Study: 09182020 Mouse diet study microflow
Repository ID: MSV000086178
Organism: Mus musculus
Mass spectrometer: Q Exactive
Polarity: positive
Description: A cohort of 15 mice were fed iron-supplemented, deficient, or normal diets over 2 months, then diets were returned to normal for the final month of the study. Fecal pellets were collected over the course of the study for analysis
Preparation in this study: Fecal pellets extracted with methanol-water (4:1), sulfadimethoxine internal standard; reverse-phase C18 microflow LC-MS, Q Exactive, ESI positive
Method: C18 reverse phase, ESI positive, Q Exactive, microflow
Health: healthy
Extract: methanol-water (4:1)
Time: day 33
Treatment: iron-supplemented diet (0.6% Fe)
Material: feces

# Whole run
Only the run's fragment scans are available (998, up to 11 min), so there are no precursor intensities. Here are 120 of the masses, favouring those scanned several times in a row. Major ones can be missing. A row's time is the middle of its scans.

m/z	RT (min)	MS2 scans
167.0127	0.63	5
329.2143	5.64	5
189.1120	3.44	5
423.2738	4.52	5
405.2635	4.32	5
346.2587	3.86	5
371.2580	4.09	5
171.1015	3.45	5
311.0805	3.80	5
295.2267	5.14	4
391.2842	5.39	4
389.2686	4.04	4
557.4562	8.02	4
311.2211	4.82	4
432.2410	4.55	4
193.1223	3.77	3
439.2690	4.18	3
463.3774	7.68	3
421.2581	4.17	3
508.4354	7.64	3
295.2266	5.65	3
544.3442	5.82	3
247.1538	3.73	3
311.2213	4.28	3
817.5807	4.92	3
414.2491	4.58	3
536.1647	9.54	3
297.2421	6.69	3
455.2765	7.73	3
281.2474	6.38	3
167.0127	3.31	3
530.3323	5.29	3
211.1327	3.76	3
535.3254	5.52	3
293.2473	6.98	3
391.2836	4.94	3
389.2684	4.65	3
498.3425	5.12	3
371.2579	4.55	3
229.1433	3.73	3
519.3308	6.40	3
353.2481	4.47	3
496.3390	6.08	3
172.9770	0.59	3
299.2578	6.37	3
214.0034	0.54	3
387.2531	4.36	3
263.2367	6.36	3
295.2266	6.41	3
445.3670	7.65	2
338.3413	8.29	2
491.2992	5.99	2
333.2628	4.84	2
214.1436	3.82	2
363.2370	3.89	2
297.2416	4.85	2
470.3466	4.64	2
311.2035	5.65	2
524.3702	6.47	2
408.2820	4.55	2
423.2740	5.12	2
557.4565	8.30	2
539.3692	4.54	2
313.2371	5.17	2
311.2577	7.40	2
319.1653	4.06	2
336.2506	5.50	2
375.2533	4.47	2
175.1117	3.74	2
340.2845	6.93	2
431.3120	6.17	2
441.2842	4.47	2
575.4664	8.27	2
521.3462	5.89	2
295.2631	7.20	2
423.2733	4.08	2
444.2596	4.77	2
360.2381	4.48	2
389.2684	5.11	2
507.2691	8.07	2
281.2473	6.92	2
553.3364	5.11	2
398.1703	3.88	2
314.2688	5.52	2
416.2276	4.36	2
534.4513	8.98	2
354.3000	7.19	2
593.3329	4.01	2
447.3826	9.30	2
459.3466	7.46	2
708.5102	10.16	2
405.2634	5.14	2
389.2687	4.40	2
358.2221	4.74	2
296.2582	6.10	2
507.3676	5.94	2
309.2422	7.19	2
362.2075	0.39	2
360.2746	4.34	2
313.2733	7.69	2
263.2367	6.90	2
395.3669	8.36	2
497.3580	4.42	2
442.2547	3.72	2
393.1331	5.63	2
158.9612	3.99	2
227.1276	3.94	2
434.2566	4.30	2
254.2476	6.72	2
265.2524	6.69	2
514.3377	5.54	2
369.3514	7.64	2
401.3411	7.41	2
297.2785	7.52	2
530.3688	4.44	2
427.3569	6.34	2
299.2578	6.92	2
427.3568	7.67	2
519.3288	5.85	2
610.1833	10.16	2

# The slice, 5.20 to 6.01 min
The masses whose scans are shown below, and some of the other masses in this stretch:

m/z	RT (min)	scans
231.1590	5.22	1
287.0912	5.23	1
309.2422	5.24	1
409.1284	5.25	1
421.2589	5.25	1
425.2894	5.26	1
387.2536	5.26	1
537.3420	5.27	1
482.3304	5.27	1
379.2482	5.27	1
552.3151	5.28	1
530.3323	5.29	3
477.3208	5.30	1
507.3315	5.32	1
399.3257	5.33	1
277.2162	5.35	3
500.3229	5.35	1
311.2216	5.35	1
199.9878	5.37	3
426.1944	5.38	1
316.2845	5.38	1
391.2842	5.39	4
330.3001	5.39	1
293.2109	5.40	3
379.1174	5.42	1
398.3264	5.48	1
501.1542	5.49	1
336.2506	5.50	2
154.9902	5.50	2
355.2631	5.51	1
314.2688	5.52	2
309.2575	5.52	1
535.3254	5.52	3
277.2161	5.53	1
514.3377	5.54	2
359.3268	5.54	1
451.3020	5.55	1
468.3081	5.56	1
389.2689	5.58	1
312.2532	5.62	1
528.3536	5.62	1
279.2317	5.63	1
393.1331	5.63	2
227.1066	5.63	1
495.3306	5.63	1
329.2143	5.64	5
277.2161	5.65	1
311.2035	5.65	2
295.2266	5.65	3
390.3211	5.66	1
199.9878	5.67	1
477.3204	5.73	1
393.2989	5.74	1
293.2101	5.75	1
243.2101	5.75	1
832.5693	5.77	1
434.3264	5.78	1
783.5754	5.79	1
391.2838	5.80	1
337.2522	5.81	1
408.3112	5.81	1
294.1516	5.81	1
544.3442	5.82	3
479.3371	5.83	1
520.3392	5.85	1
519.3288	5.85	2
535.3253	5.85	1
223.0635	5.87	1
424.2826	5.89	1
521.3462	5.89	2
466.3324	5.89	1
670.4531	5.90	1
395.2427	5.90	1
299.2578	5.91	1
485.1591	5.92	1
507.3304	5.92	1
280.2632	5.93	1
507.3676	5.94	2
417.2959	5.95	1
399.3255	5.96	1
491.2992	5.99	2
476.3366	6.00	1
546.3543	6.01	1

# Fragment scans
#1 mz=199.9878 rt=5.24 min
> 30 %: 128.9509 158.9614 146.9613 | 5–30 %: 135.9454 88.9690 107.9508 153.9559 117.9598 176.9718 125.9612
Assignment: Likely inorganic or metal-containing ion. (p = 0.80)

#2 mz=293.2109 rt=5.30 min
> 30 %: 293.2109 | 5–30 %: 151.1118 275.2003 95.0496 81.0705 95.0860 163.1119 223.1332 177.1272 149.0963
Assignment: Ion formula C18H29O3+; adduct and structure open. (p = 1.00).
Peaks: 81.0705 C6H9+; 95.0496 C6H7O+; 95.0860 C7H11+; 149.0963 C10H13O+; 151.1118 C10H15O+; 163.1119 C11H15O+; 177.1272 C12H17O+; 223.1332 C13H19O3+ (loss of C5H10); 275.2003 C18H27O2+ (loss of H2O); 293.2109 C18H29O3+ (precursor)

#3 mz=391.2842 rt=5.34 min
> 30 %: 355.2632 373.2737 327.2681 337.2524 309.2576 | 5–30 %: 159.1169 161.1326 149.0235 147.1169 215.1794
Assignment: Likely 12-Ketolithocholic acid, CC(CCC(=O)O)C1CCC2C3CCC4CC(O)CCC4(C)C3CC(=O)C12C or a close isomer (C24H38O4, [M+H]+). (p = 0.81).
Ranked candidates for C24H38O4 [M+H]+: 12-Ketolithocholic acid, CC(CCC(=O)O)C1CCC2C3CCC4CC(O)CCC4(C)C3CC(=O)C12C 0.50; CC(CCC(=O)O)C1CCC2C3CCC4CCCCC4(C)C3C(=O)C(O)C12C 0.07; 3beta-Hydroxy-11-oxo-5beta-cholan-24-oic Acid, CC(CCC(=O)O)C1CCC2C3CCC4CC(O)CCC4(C)C3C(=O)CC12C 0.04; 3a,7k-chenodeoxy-cholic-acid, CC(CCC(=O)O)C1CCC2C3C(=O)CC4CC(O)CCC4(C)C3CCC12C 0.04; 7beta-Hydroxy-12-oxo-5beta-cholan-24-oic Acid, CC(CCC(=O)O)C1CCC2C3C(O)CC4CCCCC4(C)C3CC(=O)C12C 0.04; something else 0.31
Peaks: 149.0235 C8H5O3+; 159.1169 C12H15+; 161.1326 C12H17+; 215.1794 C16H23+; 309.2576 C23H33+; 327.2681 C23H35O+ (loss of CH2O2 + H2O); 337.2524 C24H33O+ (loss of 3 H2O); 355.2632 C24H35O2+ (loss of 2 H2O); 373.2737 C24H37O3+ (loss of H2O)

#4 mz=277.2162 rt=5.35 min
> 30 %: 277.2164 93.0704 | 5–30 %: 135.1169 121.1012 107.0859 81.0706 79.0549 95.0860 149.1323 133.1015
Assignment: Ion formula C18H29O2+; adduct and structure open. (p = 1.00).
Peaks: 79.0549 C6H7+; 81.0706 C6H9+; 93.0704 C7H9+; 95.0860 C7H11+; 107.0859 C8H11+; 149.1323 C11H17+; 277.2164 C18H29O2+ (precursor)

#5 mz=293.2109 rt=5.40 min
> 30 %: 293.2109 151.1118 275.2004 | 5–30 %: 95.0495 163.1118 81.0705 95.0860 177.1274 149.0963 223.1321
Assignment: Ion formula C18H29O3+; adduct and structure open. (p = 1.00).
Peaks: 81.0705 C6H9+; 95.0495 C6H7O+; 95.0860 C7H11+; 149.0963 C10H13O+; 151.1118 C10H15O+; 163.1118 C11H15O+; 177.1274 C12H17O+; 275.2004 C18H27O2+ (loss of H2O); 293.2109 C18H29O3+ (precursor)

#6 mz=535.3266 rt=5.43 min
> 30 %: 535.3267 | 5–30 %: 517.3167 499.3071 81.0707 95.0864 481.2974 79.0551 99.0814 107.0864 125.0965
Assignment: Ion formula C30H47O8+; adduct and structure open. (p = 0.99).
Peaks: 79.0551 C6H7+; 81.0707 C6H9+; 95.0864 C7H11+; 99.0814 C6H11O+; 107.0864 C8H11+; 125.0965 C8H13O+; 481.2974 C30H41O5+ (loss of 3 H2O); 499.3071 C30H43O6+ (loss of 2 H2O); 517.3167 C30H45O7+ (loss of H2O); 535.3267 C30H47O8+ (precursor)

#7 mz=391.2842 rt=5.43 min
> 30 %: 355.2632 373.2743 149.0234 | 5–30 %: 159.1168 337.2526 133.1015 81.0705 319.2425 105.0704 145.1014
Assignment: C24H39O4+; most likely C24H38O4 as [M+H]+. No structure assigned. (p = 0.79).
Ranked candidates for C24H38O4 [M+H]+: CC(CCC(=O)O)C1CCC2C3CC(=O)C4CC(O)CCC4(C)C3CCC12C 0.09; 3beta,7beta-Dihydroxychol-5-en-24-oic Acid, CC(CCC(=O)O)C1CCC2C3C(O)C=C4CC(O)CCC4(C)C3CCC12C 0.05; something else 0.86
Peaks: 81.0705 C6H9+; 105.0704 C8H9+; 145.1014 C11H13+; 149.0234 C8H5O3+; 159.1168 C12H15+; 319.2425 C24H31+; 337.2526 C24H33O+ (loss of 3 H2O); 355.2632 C24H35O2+ (loss of 2 H2O); 373.2743 C24H37O3+ (loss of H2O)

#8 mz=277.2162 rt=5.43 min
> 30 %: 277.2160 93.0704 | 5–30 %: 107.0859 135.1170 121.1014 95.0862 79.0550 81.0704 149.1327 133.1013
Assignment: Ion formula C18H29O2+; adduct and structure open. (p = 1.00).
Peaks: 79.0550 C6H7+; 81.0704 C6H9+; 93.0704 C7H9+; 95.0862 C7H11+; 107.0859 C8H11+; 149.1327 C11H17+; 277.2160 C18H29O2+ (precursor)

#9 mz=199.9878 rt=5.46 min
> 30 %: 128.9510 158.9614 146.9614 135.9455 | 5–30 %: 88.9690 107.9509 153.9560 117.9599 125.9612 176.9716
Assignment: Likely inorganic or metal-containing ion. (p = 0.80)

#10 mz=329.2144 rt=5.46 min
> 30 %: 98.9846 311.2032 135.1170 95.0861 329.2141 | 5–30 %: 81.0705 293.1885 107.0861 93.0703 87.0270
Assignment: Tentative composition C18H33O3S+. (p = 0.76).
Peaks: 81.0705 C6H9+; 87.0270 C4H7S+; 93.0703 C7H9+; 95.0861 C7H11+; 107.0861 C8H11+; 329.2141 C18H33O3S+ (precursor)

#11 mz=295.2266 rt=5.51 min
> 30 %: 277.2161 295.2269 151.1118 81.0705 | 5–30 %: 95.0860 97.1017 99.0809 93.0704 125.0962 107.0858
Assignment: C18H31O3+; most likely C18H30O3 as [M+H]+. No structure assigned. (p = 0.88).
Peaks: 81.0705 C6H9+; 93.0704 C7H9+; 95.0860 C7H11+; 97.1017 C7H13+; 99.0809 C6H11O+; 107.0858 C8H11+; 125.0962 C8H13O+; 151.1118 C10H15O+; 277.2161 C18H29O2+ (loss of H2O); 295.2269 C18H31O3+ (precursor)

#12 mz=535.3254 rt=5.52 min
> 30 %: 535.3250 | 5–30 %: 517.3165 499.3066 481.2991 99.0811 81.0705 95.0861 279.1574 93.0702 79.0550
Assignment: Ion formula C30H47O8+; adduct and structure open. (p = 0.97).
Peaks: 79.0550 C6H7+; 81.0705 C6H9+; 93.0702 C7H9+; 95.0861 C7H11+; 99.0811 C6H11O+; 499.3066 C30H43O6+ (loss of 2 H2O); 517.3165 C30H45O7+ (loss of H2O); 535.3250 C30H47O8+ (precursor)

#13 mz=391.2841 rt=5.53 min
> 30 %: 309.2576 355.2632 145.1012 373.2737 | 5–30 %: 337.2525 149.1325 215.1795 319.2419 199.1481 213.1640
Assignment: Neutral formula C24H38O4 ([M+H]+); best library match 12-Ketolithocholic acid, SMILES CC(CCC(=O)O)C1CCC2C3CCC4CC(O)CCC4(C)C3CC(=O)C12C. Stereochemistry is not determined.
Peaks: 145.1012 C11H13+; 149.1325 C11H17+; 199.1481 C15H19+; 213.1640 C16H21+; 215.1795 C16H23+; 309.2576 C23H33+; 319.2419 C24H31+; 337.2525 C24H33O+ (loss of 3 H2O); 355.2632 C24H35O2+ (loss of 2 H2O); 373.2737 C24H37O3+ (loss of H2O)

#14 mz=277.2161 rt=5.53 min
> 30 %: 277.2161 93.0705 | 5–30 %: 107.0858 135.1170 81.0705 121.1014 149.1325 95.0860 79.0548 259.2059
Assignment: Ion formula C18H29O2+; adduct and structure open. (p = 1.00).
Peaks: 79.0548 C6H7+; 81.0705 C6H9+; 93.0705 C7H9+; 95.0860 C7H11+; 107.0858 C8H11+; 149.1325 C11H17+; 259.2059 C18H27O+ (loss of H2O); 277.2161 C18H29O2+ (precursor)

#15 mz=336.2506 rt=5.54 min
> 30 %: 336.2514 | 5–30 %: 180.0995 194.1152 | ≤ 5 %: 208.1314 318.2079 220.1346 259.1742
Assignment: Ion formula C18H35NNaO3+; adduct and structure open. Another ion of the same compound would help confirm this. (p = 0.94).
Peaks: 180.0995 C8H15NNaO2+; 194.1152 C9H17NNaO2+; 208.1314 C10H19NNaO2+; 336.2514 C18H35NNaO3+ (precursor)

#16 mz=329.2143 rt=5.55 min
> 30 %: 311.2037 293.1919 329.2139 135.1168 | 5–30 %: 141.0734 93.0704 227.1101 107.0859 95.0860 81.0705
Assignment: Tentative composition C18H33O3S+. (p = 0.76).
Peaks: 81.0705 C6H9+; 93.0704 C7H9+; 95.0860 C7H11+; 107.0859 C8H11+; 141.0734 C8H13S+; 227.1101 C12H19O2S+; 311.2037 C18H31O2S+ (loss of H2O); 329.2139 C18H33O3S+ (precursor)

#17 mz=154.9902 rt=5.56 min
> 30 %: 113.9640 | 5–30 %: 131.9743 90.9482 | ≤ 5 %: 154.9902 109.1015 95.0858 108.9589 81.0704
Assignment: Likely inorganic or metal-containing ion. (p = 0.80)

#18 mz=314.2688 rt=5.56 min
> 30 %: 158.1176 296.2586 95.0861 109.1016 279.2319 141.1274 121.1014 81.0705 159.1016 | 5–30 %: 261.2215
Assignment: Ion formula C18H36NO3+; adduct and structure open. (p = 0.99). Likely class: Fatty Acyls.
Peaks: 81.0705 C6H9+; 95.0861 C7H11+; 109.1016 C8H13+; 141.1274 C9H17O+; 158.1176 C8H16NO2+; 159.1016 C8H15O3+; 261.2215 C18H29O+ (loss of 2 H2O + NH3); 279.2319 C18H31O2+ (loss of H2O + NH3); 296.2586 C18H34NO2+ (loss of H2O)

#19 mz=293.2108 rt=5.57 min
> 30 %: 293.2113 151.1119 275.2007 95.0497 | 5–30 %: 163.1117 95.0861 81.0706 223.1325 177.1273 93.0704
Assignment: Ion formula C18H29O3+; adduct and structure open. (p = 1.00).
Peaks: 81.0706 C6H9+; 93.0704 C7H9+; 95.0497 C6H7O+; 95.0861 C7H11+; 151.1119 C10H15O+; 163.1117 C11H15O+; 177.1273 C12H17O+; 223.1325 C13H19O3+ (loss of C5H10); 275.2007 C18H27O2+ (loss of H2O); 293.2113 C18H29O3+ (precursor)

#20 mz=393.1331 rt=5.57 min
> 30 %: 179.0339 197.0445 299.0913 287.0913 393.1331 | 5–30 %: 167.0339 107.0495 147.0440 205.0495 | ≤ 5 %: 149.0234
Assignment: C23H21O6+; most likely C23H20O6 as [M+H]+. No structure assigned. (p = 1.00). Likely class: Diarylheptanoids.
Ranked candidates for C23H20O6 [M+H]+: COc1cc(O)c(Cc2ccccc2O)c(O)c1C(=O)C=Cc1ccc(O)cc1 0.17; methylphelligrin A, COc1cc2c(c(O)c1Cc1ccccc1O)C(=O)CC(c1ccc(O)cc1)O2 0.14; Methylphelligrin B, COc1cc(O)c2c(c1Cc1ccccc1O)OC(c1ccc(O)cc1)CC2=O 0.11; COc1cc(O)c(Cc2ccccc2O)c2c1C(=O)CC(c1ccc(O)cc1)O2 (in silico) 0.10; something else 0.48
Peaks: 107.0495 C7H7O+; 147.0440 C9H7O2+; 149.0234 C8H5O3+; 167.0339 C8H7O4+; 179.0339 C9H7O4+; 197.0445 C9H9O5+; 205.0495 C11H9O4+; 287.0913 C16H15O5+; 299.0913 C17H15O5+ (loss of C6H6O); 393.1331 C23H21O6+ (precursor)

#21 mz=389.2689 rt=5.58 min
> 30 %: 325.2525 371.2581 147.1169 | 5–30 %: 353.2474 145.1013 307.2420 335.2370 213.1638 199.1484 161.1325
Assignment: Ion formula C24H37O4+; adduct and structure open. (p = 1.00).
Peaks: 145.1013 C11H13+; 161.1325 C12H17+; 199.1484 C15H19+; 213.1638 C16H21+; 307.2420 C23H31+; 325.2525 C23H33O+ (loss of CH2O2 + H2O); 335.2370 C24H31O+ (loss of 3 H2O); 353.2474 C24H33O2+ (loss of 2 H2O); 371.2581 C24H35O3+ (loss of H2O)

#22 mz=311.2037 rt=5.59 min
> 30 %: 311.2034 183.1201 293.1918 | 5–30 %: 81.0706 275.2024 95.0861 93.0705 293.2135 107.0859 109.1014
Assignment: Small ions: 109.1014 C8H13+, 107.0859 C8H11+, 95.0861 C7H11+, 93.0705 C7H9+. Formula: undetermined. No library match.

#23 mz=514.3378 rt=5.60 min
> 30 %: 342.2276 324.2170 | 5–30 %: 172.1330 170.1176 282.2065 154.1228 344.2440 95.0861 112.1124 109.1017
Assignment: Formula candidates: C27H48NO8+ 0.87. The first would be C27H47NO8 as [M+H]+. If C27H48NO8+: assigned ions: 344.2440 C18H34NO5+, 342.2276 C18H32NO5+, 324.2170 C18H30NO4+, 282.2065 C16H28NO3+, 172.1330 C9H18NO2+, 170.1176 C9H16NO2+, 154.1228 C9H16NO+, 112.1124 C7H14N+, 109.1017 C8H13+, 95.0861 C7H11+. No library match.

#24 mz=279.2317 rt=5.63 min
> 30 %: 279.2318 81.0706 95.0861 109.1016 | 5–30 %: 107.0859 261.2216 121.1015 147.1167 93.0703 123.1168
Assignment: Ion formula C18H31O2+; adduct and structure open. (p = 1.00).
Peaks: 81.0706 C6H9+; 93.0703 C7H9+; 95.0861 C7H11+; 107.0859 C8H11+; 109.1016 C8H13+; 123.1168 C9H15+; 261.2216 C18H29O+ (loss of H2O); 279.2318 C18H31O2+ (precursor)

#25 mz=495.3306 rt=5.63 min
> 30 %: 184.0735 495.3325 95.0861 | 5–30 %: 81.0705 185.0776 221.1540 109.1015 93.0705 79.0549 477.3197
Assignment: Formula candidates: C28H47O7+ 0.88. If C28H47O7+: fragments: 221.1540 C14H21O2+, 109.1015 C8H13+, 95.0861 C7H11+, 93.0705 C7H9+, 81.0705 C6H9+, 79.0549 C6H7+. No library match.

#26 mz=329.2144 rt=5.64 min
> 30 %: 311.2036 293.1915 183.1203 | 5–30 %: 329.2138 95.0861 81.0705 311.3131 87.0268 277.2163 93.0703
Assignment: Ion formula C18H33O3S+; adduct and structure open. (p = 0.91).
Peaks: 81.0705 C6H9+; 87.0268 C4H7S+; 93.0703 C7H9+; 95.0861 C7H11+; 183.1203 C11H19S+; 277.2163 C18H29O2+; 311.2036 C18H31O2S+ (loss of H2O); 329.2138 C18H33O3S+ (precursor)

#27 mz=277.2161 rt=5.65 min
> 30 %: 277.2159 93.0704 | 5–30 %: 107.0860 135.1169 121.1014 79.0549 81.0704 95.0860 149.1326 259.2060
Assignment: Ion formula C18H29O2+; adduct and structure open. (p = 1.00).
Peaks: 79.0549 C6H7+; 81.0704 C6H9+; 93.0704 C7H9+; 95.0860 C7H11+; 107.0860 C8H11+; 149.1326 C11H17+; 259.2060 C18H27O+ (loss of H2O); 277.2159 C18H29O2+ (precursor)

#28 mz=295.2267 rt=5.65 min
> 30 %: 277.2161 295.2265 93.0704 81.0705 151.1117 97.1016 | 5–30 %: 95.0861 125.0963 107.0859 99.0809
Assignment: Ion formula C18H31O3+; adduct and structure open. (p = 1.00).
Peaks: 81.0705 C6H9+; 93.0704 C7H9+; 95.0861 C7H11+; 97.1016 C7H13+; 99.0809 C6H11O+; 107.0859 C8H11+; 125.0963 C8H13O+; 151.1117 C10H15O+; 277.2161 C18H29O2+ (loss of H2O); 295.2265 C18H31O3+ (precursor)

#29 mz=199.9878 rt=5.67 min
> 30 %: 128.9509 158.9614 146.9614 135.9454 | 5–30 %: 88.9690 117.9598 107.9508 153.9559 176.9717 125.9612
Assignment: Likely inorganic or metal-containing ion. (p = 0.80)

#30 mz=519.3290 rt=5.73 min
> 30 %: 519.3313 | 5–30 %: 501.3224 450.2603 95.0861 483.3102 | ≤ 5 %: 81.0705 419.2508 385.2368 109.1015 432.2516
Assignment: Ion formula C28H48NaO7+; adduct and structure open. (p = 0.92).
Peaks: 81.0705 C6H9+; 95.0861 C7H11+; 109.1015 C8H13+; 385.2368 C22H34NaO4+; 450.2603 C23H39NaO7+•; 519.3313 C28H48NaO7+ (precursor)

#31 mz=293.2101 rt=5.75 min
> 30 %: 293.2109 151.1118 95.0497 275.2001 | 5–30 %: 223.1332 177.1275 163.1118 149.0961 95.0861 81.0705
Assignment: Ion formula C18H29O3+; adduct and structure open. (p = 1.00).
Peaks: 81.0705 C6H9+; 95.0497 C6H7O+; 95.0861 C7H11+; 149.0961 C10H13O+; 151.1118 C10H15O+; 163.1118 C11H15O+; 177.1275 C12H17O+; 223.1332 C13H19O3+ (loss of C5H10); 293.2109 C18H29O3+ (precursor)

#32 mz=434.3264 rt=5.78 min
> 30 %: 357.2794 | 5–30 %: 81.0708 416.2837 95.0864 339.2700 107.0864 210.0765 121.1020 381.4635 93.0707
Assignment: Ion formula C26H44NO4+; adduct and structure open. (p = 0.95).
Ranked candidates for C26H40O4 [M+NH4]+: CC(=O)OC1CCC2(C)C(=CCC3C2CCC2(C)C(C(C)CCC(=O)O)CCC32)C1 0.32; CCC1C(=O)C2C3CCC(C(C)COC(C)=O)C3(C)CCC2C2(C)CCC(=O)CC12 0.05; CC(=O)OC1CCC2(C)C(CCC3C2CC(=O)C2(C)C(C(C)CCC=O)CCC32)C1 0.03; something else 0.60
Peaks: 81.0708 C6H9+; 93.0707 C7H9+; 95.0864 C7H11+; 107.0864 C8H11+; 210.0765 C10H12NO4+; 339.2700 C24H35O+; 357.2794 C24H37O2+ (loss of C2H7NO2)

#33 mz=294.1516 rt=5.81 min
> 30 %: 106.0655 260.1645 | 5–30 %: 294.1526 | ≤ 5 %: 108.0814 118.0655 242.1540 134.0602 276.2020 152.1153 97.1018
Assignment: C16H24NO2S+; most likely C16H23NO2S as [M+H]+. No structure assigned. (p = 0.91).
Peaks: 106.0655 C7H8N+; 260.1645 C16H22NO2+ (loss of H2S); 294.1526 C16H24NO2S+ (precursor)

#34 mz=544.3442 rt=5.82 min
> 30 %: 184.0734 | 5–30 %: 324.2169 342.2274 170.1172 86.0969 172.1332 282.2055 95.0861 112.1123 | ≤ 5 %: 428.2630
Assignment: Small ions: 172.1332 C9H18NO2+, 112.1123 C7H14N+, 95.0861 C7H11+, 86.0969 C5H12N+. Formula: undetermined. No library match.

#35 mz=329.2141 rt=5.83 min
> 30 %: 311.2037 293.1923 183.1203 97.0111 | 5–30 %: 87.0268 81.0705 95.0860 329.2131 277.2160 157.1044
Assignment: Ion formula C18H33O3S+; adduct and structure open. (p = 0.91).
Peaks: 81.0705 C6H9+; 87.0268 C4H7S+; 95.0860 C7H11+; 97.0111 C5H5S+; 157.1044 C9H17S+; 183.1203 C11H19S+; 277.2160 C18H29O2+; 311.2037 C18H31O2S+ (loss of H2O); 329.2131 C18H33O3S+ (precursor)

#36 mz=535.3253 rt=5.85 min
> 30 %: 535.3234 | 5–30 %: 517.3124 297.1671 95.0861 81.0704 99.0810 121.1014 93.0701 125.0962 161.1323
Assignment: Small ions: 161.1323 C12H17+, 125.0962 C8H13O+, 99.0810 C6H11O+, 95.0861 C7H11+, 93.0701 C7H9+, 81.0704 C6H9+. Formula: undetermined. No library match.

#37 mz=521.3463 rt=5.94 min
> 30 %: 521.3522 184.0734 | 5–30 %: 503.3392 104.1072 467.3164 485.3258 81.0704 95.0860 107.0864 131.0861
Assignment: Mass differences fit 2 H2O to 485.3258, 3 H2O to 467.3164. Small ions: 131.0861 C10H11+, 104.1072 C5H14NO+, 95.0860 C7H11+, 81.0704 C6H9+. Formula: undetermined. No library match.

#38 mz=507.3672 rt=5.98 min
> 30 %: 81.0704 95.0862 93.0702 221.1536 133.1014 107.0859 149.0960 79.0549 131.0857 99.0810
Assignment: Ion formula C30H51O6+; adduct and structure open. (p = 0.99).
Peaks: 79.0549 C6H7+; 81.0704 C6H9+; 93.0702 C7H9+; 95.0862 C7H11+; 99.0810 C6H11O+; 107.0859 C8H11+; 131.0857 C10H11+; 149.0960 C10H13O+; 221.1536 C14H21O2+

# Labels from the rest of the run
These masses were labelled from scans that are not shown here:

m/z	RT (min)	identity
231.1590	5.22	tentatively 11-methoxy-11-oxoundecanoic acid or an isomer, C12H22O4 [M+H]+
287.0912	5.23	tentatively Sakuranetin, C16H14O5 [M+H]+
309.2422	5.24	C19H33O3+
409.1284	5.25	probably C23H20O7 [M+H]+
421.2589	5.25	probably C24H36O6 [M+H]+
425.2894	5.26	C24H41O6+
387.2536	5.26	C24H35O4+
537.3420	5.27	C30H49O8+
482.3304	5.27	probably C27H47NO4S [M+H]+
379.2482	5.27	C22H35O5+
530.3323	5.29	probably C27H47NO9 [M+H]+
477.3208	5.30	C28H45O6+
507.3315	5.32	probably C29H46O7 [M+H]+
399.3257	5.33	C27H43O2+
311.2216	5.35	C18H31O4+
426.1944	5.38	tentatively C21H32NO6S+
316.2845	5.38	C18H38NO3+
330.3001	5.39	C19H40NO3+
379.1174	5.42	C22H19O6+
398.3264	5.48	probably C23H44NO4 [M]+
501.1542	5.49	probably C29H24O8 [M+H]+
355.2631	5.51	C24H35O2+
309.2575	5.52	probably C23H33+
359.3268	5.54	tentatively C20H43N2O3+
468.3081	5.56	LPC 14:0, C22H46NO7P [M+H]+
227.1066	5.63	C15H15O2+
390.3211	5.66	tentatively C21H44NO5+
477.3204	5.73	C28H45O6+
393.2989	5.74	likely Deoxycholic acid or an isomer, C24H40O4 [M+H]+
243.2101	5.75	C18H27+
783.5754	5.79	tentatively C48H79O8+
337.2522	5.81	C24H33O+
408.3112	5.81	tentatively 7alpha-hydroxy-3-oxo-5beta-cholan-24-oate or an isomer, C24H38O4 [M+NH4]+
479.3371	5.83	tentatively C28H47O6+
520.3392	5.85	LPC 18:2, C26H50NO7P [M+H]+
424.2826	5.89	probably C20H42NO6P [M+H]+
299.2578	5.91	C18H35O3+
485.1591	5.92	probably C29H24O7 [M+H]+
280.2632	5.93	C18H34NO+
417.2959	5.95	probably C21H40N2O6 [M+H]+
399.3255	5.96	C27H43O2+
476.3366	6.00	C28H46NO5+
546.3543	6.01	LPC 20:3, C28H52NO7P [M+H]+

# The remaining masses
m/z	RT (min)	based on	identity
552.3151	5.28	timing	probably [M+Na]+ of the molecule that gives 530.3323 (C27H47NO9)
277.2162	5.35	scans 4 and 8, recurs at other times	C18H29O2+ (perhaps background, or a peak's tail)
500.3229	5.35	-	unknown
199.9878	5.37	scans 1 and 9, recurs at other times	probably an inorganic or metal-containing ion (perhaps background, or a peak's tail)
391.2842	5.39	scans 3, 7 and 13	likely 12-Ketolithocholic acid or an isomer, C24H38O4 [M+H]+
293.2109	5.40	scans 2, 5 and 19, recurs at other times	C18H29O3+ (perhaps background, or a peak's tail)
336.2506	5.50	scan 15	probably C18H35NNaO3+
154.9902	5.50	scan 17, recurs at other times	probably an inorganic or metal-containing ion (perhaps background, or a peak's tail)
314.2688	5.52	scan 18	C18H36NO3+
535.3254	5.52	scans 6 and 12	C30H47O8+
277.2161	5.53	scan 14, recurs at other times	C18H29O2+ (perhaps background, or a peak's tail)
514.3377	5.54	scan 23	unknown
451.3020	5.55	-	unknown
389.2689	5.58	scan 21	C24H37O4+
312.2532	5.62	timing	probably [M+NH4]+ of the molecule that gives 295.2266 (C18H30O3)
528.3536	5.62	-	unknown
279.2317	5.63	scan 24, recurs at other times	C18H31O2+ (perhaps background, or a peak's tail)
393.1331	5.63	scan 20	probably C23H20O6 [M+H]+
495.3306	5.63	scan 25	unknown
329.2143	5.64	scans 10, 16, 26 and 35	tentatively C18H33O3S+
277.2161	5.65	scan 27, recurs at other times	C18H29O2+ (perhaps background, or a peak's tail)
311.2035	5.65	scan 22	unknown
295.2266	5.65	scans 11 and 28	probably C18H30O3 [M+H]+
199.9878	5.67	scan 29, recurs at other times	probably an inorganic or metal-containing ion (perhaps background, or a peak's tail)
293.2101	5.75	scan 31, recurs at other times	C18H29O3+ (perhaps background, or a peak's tail)
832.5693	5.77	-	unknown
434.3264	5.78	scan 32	C26H44NO4+
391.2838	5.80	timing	probably [M+H]+ of the molecule that gives 408.3112 (tentatively 7alpha-hydroxy-3-oxo-5beta-cholan-24-oate or an isomer)
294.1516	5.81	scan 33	probably C16H23NO2S [M+H]+
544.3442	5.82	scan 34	unknown
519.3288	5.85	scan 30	C28H48NaO7+
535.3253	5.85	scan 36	unknown
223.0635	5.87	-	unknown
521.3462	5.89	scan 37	unknown
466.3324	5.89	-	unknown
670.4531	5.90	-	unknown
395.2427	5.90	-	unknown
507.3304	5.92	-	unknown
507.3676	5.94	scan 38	C30H51O6+
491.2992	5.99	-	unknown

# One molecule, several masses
- At 5.29 min, 2 masses probably come from one molecule, C27H47NO9: 530.3323 [M+H]+ and 552.3151 [M+Na]+.
- At 5.65 min, 2 masses probably come from one molecule, C18H30O3: 295.2266 [M+H]+ and 312.2532 [M+NH4]+.
- At 5.81 min, 2 masses probably come from one molecule, tentatively 7alpha-hydroxy-3-oxo-5beta-cholan-24-oate or an isomer (C24H38O4): 408.3112 [M+NH4]+ and 391.2838 [M+H]+.